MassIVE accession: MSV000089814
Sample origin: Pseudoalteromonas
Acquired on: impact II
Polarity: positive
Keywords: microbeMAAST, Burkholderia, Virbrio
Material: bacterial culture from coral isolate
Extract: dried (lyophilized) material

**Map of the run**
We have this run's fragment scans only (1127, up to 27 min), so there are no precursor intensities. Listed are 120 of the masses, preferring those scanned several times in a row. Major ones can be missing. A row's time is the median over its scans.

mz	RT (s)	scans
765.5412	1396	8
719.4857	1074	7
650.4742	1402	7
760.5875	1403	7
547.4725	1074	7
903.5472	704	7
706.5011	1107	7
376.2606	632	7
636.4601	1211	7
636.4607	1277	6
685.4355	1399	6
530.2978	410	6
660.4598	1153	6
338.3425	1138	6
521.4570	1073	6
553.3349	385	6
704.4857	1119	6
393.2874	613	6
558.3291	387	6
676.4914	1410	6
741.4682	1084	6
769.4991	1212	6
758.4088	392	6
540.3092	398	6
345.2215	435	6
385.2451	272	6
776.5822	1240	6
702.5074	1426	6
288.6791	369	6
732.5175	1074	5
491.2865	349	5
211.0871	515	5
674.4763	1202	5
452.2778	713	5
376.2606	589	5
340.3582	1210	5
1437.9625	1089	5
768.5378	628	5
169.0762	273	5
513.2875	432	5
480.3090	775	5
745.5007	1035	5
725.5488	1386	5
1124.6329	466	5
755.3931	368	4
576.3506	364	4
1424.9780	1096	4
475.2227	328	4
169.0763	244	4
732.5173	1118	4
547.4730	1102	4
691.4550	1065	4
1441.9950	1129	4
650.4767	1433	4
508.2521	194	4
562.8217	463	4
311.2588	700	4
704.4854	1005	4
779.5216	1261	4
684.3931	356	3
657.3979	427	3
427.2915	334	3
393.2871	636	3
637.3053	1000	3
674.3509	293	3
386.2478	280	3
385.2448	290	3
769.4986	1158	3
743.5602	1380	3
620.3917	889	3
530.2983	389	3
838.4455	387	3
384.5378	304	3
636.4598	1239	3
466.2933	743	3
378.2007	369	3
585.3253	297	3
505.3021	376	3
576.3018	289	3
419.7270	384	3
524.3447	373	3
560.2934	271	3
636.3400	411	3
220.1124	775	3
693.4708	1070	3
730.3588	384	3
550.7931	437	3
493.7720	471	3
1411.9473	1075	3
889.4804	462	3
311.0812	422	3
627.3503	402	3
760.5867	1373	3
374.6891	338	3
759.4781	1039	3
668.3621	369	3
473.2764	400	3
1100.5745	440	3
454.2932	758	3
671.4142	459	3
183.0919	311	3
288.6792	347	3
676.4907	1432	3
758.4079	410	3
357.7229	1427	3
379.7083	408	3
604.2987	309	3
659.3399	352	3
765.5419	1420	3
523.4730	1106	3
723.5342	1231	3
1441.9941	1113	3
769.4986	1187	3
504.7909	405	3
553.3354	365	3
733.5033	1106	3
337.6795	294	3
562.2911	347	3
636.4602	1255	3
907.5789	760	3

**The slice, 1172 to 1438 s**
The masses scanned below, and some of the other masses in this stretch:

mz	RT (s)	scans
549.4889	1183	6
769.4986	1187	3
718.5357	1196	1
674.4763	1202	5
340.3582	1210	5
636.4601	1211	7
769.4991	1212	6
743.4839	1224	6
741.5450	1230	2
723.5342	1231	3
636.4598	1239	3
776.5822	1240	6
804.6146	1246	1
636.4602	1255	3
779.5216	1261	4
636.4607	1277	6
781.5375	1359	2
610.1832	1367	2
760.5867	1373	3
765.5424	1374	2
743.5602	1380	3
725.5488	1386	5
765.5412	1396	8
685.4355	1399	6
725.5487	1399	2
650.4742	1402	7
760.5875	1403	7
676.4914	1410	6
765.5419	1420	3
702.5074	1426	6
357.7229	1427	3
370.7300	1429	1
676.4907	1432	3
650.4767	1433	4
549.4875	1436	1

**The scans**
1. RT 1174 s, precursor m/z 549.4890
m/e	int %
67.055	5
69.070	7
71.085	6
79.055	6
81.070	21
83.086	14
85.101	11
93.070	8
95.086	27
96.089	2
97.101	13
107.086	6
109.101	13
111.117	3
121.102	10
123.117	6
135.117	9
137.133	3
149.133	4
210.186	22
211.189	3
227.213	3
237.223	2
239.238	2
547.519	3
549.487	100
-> Tentative composition C35H65O4+.
Peak assignments:
549.487 = C35H65O4+ (precursor)
149.133 = C11H17+
137.133 = C10H17+
135.117 = C10H15+
123.117 = C9H15+
121.102 = C9H13+
111.117 = C8H15+
109.101 = C8H13+
107.086 = C8H11+
97.101 = C7H13+
95.086 = C7H11+
93.070 = C7H9+
85.101 = C6H13+
83.086 = C6H11+
81.070 = C6H9+
79.055 = C6H7+
71.085 = C5H11+
69.070 = C5H9+
67.055 = C5H7+

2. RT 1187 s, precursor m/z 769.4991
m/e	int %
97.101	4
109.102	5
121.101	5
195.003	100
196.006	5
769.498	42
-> Tentative composition C40H75NaO10P+.
Peak assignments:
769.498 = C40H75NaO10P+ (precursor)
195.003 = C3H9NaO6P+
121.101 = C9H13+
109.102 = C8H13+
97.101 = C7H13+

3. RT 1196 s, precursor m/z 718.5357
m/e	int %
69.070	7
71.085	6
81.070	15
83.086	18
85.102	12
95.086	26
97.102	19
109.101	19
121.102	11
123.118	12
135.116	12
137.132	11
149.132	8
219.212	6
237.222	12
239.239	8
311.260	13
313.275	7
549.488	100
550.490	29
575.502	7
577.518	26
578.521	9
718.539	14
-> Likely formula C39H76NO8P ([M+H]+, ion C39H77NO8P+).
Peak assignments:
718.539 = C39H77NO8P+ (precursor)
577.518 = C37H69O4+
575.502 = C37H67O4+
549.488 = C35H65O4+
313.275 = C19H37O3+
311.260 = C22H33N+•
237.222 = C16H29O+
219.212 = C16H27+
137.132 = C10H17+
135.116 = C10H15+
123.118 = C9H15+
121.102 = C9H13+
109.101 = C8H13+
97.102 = C7H13+
95.086 = C7H11+
85.102 = C6H13+
83.086 = C6H11+
81.070 = C6H9+
71.085 = C5H11+
69.070 = C5H9+

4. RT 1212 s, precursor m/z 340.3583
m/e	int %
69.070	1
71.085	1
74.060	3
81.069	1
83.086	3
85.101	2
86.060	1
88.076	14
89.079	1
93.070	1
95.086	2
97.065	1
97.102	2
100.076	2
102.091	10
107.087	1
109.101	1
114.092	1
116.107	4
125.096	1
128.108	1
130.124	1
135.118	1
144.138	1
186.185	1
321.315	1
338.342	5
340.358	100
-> [M+H]+ of C22H45NO; probably Docosanamide, CCCCCCCCCCCCCCCCCCCCCC(N)=O or a near isomer. Class: Fatty Acyls.
Peak assignments:
340.358 = C22H46NO+ (precursor)
186.185 = C11H24NO+
144.138 = C8H18NO+
135.118 = C10H15+
128.108 = C7H14NO+
125.096 = C8H13O+
116.107 = C6H14NO+
114.092 = C6H12NO+
109.101 = C8H13+
102.091 = C5H12NO+
100.076 = C5H10NO+
97.102 = C7H13+
97.065 = C6H9O+
95.086 = C7H11+
93.070 = C7H9+
88.076 = C4H10NO+
86.060 = C4H8NO+
85.101 = C6H13+
83.086 = C6H11+
81.069 = C6H9+
74.060 = C3H8NO+
71.085 = C5H11+
69.070 = C5H9+

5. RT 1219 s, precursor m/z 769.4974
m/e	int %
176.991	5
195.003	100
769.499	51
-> Tentative composition C40H75NaO10P+.
Peak assignments:
769.499 = C40H75NaO10P+ (precursor)
195.003 = C3H9NaO6P+

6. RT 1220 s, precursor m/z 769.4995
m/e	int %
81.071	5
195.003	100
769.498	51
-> Tentative composition C40H75NaO10P+.
Peak assignments:
769.498 = C40H75NaO10P+ (precursor)
195.003 = C3H9NaO6P+
81.071 = C6H9+

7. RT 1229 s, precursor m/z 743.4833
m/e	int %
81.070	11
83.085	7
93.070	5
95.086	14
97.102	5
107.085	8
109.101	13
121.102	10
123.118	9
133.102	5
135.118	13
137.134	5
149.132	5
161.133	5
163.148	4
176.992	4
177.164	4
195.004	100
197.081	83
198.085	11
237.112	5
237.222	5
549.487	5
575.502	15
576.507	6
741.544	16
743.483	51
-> Likely formula C38H73O10P ([M+Na]+, ion C38H73NaO10P+). Class: Glycerophospholipids.
Peak assignments:
743.483 = C38H73NaO10P+ (precursor)
237.222 = C16H29O+
237.112 = C13H17O4+
197.081 = C10H13O4+
195.004 = C3H9NaO6P+
177.164 = C13H21+
176.992 = C3H7NaO5P+
163.148 = C12H19+
161.133 = C12H17+
149.132 = C11H17+
133.102 = C10H13+
123.118 = C9H15+
121.102 = C9H13+
109.101 = C8H13+
107.085 = C8H11+
97.102 = C7H13+
95.086 = C7H11+
93.070 = C7H9+
83.085 = C6H11+
81.070 = C6H9+

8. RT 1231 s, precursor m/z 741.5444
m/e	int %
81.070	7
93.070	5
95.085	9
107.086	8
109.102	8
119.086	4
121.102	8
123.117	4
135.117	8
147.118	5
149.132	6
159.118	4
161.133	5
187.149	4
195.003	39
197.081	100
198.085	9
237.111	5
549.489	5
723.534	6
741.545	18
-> By mass alone: 161.133 C12H17+, 149.132 C11H17+, 135.117 C10H15+, 121.102 C9H13+, 109.102 C8H13+, 107.086 C8H11+, 95.085 C7H11+, 93.070 C7H9+, 81.070 C6H9+.

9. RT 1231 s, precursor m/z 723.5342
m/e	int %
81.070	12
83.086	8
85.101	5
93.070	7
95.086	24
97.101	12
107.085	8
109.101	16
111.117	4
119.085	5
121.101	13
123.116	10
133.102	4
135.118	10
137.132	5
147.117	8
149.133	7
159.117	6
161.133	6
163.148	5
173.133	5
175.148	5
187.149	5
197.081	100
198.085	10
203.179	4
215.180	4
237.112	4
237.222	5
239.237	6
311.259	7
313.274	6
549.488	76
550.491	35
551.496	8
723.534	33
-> By mass alone: 163.148 C12H19+, 161.133 C12H17+, 159.117 C12H15+, 149.133 C11H17+, 147.117 C11H15+, 135.118 C10H15+, 123.116 C9H15+, 121.101 C9H13+, 109.101 C8H13+, 107.085 C8H11+, 97.101 C7H13+, 95.086 C7H11+, 93.070 C7H9+, 83.086 C6H11+, 81.070 C6H9+.

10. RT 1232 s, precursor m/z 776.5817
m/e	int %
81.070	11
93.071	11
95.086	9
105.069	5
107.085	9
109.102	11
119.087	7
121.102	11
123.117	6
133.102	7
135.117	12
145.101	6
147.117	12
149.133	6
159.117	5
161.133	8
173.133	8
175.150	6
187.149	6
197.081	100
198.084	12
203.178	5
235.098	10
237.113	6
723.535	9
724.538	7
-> By mass alone: 173.133 C13H17+, 161.133 C12H17+, 159.117 C12H15+, 149.133 C11H17+, 147.117 C11H15+, 145.101 C11H13+, 135.117 C10H15+, 133.102 C10H13+, 123.117 C9H15+, 121.102 C9H13+, 109.102 C8H13+, 107.085 C8H11+, 105.069 C8H9+, 95.086 C7H11+, 81.070 C6H9+.

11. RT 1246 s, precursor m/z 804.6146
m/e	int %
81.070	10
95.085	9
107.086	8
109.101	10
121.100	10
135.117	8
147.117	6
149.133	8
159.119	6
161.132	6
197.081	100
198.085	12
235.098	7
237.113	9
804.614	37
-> By mass alone: 161.132 C12H17+, 147.117 C11H15+, 135.117 C10H15+, 109.101 C8H13+, 107.086 C8H11+, 95.085 C7H11+, 81.070 C6H9+.

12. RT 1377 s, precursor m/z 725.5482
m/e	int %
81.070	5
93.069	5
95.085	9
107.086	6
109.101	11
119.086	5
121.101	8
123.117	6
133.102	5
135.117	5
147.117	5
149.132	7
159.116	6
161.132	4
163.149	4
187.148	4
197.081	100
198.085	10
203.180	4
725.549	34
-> Formula candidates: C44H73N2O6+ 0.16. By mass alone: 149.132 C11H17+, 147.117 C11H15+, 135.117 C10H15+, 123.117 C9H15+, 121.101 C9H13+, 119.086 C9H11+, 109.101 C8H13+, 107.086 C8H11+, 95.085 C7H11+, 93.069 C7H9+.

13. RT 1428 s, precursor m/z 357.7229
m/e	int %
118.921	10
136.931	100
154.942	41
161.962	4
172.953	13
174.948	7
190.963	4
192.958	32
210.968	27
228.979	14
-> Reads as inorganic or metal-containing ion.

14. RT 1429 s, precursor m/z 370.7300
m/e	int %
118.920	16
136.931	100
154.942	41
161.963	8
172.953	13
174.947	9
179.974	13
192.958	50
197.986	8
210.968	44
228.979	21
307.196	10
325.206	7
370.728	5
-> Reads as inorganic or metal-containing ion.

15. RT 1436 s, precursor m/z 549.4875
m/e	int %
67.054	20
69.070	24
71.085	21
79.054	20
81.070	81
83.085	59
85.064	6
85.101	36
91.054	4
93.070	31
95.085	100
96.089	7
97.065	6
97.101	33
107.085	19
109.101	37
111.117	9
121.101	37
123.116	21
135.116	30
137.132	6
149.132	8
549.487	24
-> Likely formula C35H66O5 ([M+H-H2O]+, ion C35H65O4+). Class: Glycerolipids.
Peak assignments:
549.487 = C35H65O4+ (precursor)
149.132 = C11H17+
137.132 = C10H17+
135.116 = C10H15+
123.116 = C9H15+
121.101 = C9H13+
111.117 = C8H15+
109.101 = C8H13+
107.085 = C8H11+
97.101 = C7H13+
97.065 = C6H9O+
95.085 = C7H11+
93.070 = C7H9+
91.054 = C7H7+
85.101 = C6H13+
85.064 = C5H9O+
83.085 = C6H11+
81.070 = C6H9+
79.054 = C6H7+
71.085 = C5H11+
69.070 = C5H9+
67.054 = C5H7+

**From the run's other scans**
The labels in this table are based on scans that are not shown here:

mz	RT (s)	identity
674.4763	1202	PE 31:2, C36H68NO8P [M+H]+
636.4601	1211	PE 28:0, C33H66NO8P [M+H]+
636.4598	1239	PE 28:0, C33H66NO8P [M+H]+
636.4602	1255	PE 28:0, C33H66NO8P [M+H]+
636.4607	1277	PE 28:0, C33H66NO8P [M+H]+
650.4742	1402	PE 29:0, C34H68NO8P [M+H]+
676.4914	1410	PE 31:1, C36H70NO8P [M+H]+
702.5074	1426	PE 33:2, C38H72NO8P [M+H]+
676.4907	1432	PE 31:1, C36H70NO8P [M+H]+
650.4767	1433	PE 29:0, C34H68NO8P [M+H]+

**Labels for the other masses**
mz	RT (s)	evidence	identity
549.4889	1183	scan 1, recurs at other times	tentatively C35H65O4+ (perhaps background, or a peak's tail)
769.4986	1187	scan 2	tentatively C40H75NaO10P+
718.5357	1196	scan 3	probably C39H76NO8P [M+H]+
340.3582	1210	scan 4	likely Docosanamide or an isomer, C22H45NO [M+H]+, usually a lab contaminant
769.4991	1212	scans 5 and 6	tentatively C40H75NaO10P+
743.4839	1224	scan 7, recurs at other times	probably C38H73O10P [M+Na]+ (perhaps background, or a peak's tail)
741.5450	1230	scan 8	no label
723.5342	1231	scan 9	no label
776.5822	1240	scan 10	no label
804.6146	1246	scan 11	no label
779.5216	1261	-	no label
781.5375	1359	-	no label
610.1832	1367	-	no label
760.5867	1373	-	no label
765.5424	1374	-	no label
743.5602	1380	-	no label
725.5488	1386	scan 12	no label
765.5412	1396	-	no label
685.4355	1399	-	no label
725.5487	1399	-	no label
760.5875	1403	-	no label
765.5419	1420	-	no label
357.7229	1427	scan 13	probably an inorganic or metal-containing ion
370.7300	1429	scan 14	probably an inorganic or metal-containing ion
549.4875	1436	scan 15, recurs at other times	probably C35H66O5 [M+H-H2O]+ (perhaps background, or a peak's tail)